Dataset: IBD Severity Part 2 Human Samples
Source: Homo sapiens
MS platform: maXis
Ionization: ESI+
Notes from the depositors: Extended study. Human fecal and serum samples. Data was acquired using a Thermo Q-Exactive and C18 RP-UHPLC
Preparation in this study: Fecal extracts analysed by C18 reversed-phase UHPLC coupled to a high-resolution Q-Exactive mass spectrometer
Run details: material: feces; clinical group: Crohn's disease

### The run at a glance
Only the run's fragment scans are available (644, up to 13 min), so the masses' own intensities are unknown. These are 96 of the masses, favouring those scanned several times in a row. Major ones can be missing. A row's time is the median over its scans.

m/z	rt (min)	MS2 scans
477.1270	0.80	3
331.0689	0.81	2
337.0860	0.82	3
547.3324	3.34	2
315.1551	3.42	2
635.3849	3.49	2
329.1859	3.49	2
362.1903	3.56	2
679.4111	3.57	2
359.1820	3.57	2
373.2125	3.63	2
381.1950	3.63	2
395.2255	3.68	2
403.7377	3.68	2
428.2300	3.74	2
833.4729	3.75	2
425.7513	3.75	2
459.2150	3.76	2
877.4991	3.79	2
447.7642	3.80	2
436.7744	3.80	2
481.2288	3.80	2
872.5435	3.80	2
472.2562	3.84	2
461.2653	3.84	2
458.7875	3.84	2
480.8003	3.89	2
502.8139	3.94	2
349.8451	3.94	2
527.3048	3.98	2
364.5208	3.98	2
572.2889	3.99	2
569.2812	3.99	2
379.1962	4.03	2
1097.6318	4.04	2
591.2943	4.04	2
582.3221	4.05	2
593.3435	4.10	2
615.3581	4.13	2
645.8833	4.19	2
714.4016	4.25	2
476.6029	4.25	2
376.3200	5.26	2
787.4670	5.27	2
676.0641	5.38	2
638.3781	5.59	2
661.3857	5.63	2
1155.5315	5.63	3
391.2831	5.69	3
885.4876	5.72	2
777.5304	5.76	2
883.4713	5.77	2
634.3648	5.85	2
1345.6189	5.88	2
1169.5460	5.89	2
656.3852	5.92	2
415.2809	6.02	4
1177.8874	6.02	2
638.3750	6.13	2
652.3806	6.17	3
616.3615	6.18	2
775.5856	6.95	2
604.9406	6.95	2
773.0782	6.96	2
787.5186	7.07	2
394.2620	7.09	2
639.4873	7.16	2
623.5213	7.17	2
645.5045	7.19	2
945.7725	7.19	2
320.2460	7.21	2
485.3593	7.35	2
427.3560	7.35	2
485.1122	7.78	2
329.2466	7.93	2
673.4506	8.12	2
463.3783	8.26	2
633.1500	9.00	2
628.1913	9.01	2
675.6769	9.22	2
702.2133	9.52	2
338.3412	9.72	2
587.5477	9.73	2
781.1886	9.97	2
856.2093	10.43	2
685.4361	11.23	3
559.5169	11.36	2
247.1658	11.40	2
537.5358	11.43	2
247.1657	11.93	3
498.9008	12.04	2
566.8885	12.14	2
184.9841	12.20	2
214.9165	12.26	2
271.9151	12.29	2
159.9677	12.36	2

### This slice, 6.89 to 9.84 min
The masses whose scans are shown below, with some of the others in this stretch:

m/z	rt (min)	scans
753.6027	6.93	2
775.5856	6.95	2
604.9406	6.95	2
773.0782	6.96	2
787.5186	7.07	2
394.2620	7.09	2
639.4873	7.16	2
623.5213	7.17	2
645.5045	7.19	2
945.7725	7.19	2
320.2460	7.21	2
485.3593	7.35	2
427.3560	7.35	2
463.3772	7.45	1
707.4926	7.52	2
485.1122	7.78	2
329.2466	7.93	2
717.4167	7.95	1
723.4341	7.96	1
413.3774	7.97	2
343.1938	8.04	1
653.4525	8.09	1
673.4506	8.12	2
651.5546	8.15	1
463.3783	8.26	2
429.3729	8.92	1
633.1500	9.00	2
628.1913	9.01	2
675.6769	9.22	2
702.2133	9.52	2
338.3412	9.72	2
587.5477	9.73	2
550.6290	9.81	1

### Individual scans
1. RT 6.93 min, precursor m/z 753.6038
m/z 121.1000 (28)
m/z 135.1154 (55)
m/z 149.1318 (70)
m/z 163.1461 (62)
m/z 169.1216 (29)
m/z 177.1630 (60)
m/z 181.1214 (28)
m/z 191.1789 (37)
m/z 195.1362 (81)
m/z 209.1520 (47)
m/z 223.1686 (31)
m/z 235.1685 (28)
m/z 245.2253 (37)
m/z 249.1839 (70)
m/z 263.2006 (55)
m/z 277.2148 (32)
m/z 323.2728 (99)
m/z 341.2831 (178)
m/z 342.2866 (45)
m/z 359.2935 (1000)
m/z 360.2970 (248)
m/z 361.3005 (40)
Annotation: Lithocholic acid, C24H40O3, [2M+H]+, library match (level 2). SMILES CC(CCC(=O)O)C1CCC2C3CCC4CC(O)CCC4(C)C3CCC12C. Compound class: Lipids and lipid-like molecules > Steroids and steroid derivatives.
Peaks: 121.1000 = C9H13+ | 135.1154 = C10H15+ | 149.1318 = C11H17+ | 163.1461 = C12H19+ | 181.1214 = C11H17O2+ | 195.1362 = C12H19O2+ | 209.1520 = C13H21O2+

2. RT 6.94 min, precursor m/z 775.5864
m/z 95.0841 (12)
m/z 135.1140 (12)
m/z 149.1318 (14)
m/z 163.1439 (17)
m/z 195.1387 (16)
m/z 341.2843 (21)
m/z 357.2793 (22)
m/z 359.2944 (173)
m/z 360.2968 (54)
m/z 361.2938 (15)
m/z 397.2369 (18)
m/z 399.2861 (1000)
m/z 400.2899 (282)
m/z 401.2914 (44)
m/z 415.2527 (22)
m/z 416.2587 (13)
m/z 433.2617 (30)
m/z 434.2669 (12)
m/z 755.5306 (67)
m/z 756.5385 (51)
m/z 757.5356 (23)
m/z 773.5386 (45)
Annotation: Comes out with scan 1, and the two masses fit one molecule, C24H40O3, as [2M+H]+ there and [2M+Na]+ here. That would make the ion C48H80NaO6+.
Peaks: 399.2861 = C26H39O3+

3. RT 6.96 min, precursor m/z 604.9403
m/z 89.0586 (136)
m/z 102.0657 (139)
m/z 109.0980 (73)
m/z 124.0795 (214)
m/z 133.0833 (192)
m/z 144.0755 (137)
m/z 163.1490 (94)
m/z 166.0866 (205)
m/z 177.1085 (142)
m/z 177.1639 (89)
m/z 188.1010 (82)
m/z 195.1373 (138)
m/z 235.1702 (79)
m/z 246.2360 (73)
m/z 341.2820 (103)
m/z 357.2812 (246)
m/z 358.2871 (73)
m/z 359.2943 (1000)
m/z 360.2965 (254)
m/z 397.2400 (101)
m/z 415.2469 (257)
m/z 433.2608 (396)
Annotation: Fragments with one fitting formula: 89.0586 C4H9O2+. No formula scored well. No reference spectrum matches.

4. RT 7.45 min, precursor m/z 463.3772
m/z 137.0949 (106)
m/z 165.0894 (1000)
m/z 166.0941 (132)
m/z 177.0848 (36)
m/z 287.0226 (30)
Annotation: Likely formula C29H50O4 ([M+H]+, ion C29H51O4+). (p = 0.82). Likely class: Prenol lipids.
Structure candidates for C29H50O4 [M+H]+, most likely first: Cc1c(C)c2c(c(C)c1O)CCC(C)(CCCC(C)CCCC(C)CCCC(C)(O)CO)O2 (in silico): 9% | Cc1c(C)c2c(c(C)c1O)CCC(C)(CCCC(C)CC(O)CC(C)CCCC(C)(C)O)O2: 7% | Cc1c(C)c2c(c(C)c1O)CCC(C)(CCCC(C)CCCC(C)CCC(O)C(C)(C)O)O2 (in silico): 4% | Cc1c(C)c2c(c(C)c1O)CCC(C)(CCCC(C)CCCC(C)(O)CCCC(C)(C)O)O2: 3% | none of these: 77%
Peaks: 137.0949 = C9H13O+ | 165.0894 = C10H13O2+

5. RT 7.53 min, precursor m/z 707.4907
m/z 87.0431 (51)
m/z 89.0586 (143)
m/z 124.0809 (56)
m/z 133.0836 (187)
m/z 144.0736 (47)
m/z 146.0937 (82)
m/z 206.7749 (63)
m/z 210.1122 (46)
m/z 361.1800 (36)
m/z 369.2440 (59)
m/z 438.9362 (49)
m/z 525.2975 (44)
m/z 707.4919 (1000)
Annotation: Fragments with one fitting formula: 89.0586 C4H9O2+, 87.0431 C4H7O2+. Possible markers: 89.0586 (polyethylene glycol unit). No formula scored well. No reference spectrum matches.

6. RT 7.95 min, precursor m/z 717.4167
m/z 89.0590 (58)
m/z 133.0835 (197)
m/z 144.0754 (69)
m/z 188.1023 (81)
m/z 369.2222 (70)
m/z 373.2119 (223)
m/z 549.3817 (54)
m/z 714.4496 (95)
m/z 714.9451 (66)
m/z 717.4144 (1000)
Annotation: Fragments with one fitting formula: 144.0754 C5H10N3O2+, 89.0590 C4H9O2+. Possible markers: 89.0590 (polyethylene glycol unit). No formula scored well. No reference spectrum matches.

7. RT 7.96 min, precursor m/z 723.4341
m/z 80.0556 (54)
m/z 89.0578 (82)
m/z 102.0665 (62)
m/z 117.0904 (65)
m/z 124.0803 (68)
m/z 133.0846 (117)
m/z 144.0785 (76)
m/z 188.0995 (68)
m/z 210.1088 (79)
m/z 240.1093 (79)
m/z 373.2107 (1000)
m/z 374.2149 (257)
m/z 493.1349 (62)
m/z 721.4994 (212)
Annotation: Fragments with one fitting formula: 117.0904 C6H13O2+. No formula scored well. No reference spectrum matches.

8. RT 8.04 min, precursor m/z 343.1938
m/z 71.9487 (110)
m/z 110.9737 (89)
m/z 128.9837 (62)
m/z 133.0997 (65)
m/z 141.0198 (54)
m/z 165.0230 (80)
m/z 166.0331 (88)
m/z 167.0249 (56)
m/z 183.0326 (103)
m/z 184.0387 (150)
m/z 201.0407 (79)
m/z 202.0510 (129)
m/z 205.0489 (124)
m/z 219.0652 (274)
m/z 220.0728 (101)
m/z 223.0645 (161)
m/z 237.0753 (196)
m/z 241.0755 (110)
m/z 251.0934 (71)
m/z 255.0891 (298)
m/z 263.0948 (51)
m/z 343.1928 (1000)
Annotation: Fragments with one fitting formula: 133.0997 C10H13+. No formula scored well. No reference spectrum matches.

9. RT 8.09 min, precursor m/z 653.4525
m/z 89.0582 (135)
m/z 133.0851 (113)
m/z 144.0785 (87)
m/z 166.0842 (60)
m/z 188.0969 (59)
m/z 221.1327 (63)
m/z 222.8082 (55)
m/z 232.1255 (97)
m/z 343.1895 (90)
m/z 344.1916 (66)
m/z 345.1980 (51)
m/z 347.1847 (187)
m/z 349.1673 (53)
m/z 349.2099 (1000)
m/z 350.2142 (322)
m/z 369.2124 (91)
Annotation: Fragments with one fitting formula: 89.0582 C4H9O2+. No formula scored well. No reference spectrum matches.

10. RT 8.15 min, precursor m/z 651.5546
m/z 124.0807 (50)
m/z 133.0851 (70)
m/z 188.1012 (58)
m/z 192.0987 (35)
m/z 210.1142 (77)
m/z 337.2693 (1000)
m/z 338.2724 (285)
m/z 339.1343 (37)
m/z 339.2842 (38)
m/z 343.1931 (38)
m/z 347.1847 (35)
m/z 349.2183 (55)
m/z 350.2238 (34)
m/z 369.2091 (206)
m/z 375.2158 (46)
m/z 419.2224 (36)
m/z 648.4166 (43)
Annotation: Ion formula C38H76NaO6+; adduct and structure open. A better scan would help confirm this. (p = 0.90)

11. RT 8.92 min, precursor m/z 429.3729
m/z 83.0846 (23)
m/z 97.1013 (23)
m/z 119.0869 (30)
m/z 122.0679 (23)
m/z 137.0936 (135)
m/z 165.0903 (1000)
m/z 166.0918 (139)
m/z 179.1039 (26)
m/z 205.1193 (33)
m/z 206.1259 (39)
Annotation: Best ion formula, uncertain: C29H49O2+. This ion alone may not settle the call. (p = 0.59).
Peaks: 165.0903 = C10H13O2+

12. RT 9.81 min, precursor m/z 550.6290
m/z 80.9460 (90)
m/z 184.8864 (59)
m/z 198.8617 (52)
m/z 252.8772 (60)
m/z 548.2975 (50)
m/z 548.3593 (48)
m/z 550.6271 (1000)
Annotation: Likely inorganic or metal-containing ion. (p = 0.65)

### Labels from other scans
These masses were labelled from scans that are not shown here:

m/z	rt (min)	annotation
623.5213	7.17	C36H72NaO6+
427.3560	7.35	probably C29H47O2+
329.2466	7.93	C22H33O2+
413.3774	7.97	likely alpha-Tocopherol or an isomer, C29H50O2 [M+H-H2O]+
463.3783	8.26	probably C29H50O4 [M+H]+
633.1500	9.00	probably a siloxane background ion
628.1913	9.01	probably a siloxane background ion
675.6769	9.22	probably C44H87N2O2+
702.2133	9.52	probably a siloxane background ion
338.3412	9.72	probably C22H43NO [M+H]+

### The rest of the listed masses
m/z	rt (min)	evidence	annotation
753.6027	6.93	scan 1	putatively Lithocholic acid, C24H40O3 [2M+H]+
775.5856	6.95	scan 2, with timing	probably [2M+Na]+ of the molecule that gives 753.6027 (putatively Lithocholic acid)
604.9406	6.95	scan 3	unassigned
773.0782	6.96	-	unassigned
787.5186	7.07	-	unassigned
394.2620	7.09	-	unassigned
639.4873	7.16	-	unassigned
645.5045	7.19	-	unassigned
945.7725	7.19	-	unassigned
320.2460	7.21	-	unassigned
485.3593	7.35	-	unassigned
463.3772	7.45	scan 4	probably C29H50O4 [M+H]+
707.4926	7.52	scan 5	unassigned
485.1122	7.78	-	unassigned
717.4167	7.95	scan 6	unassigned
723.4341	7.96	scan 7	unassigned
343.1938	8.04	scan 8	unassigned
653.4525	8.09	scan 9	unassigned
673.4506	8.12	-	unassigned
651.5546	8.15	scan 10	probably C38H76NaO6+
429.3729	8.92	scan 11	tentatively C29H49O2+
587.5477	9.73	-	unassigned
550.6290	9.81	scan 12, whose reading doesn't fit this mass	unassigned

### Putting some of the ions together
- At 6.93 min, 2 masses probably come from one molecule, putatively Lithocholic acid (C24H40O3): 753.6027 [2M+H]+ and 775.5856 [2M+Na]+.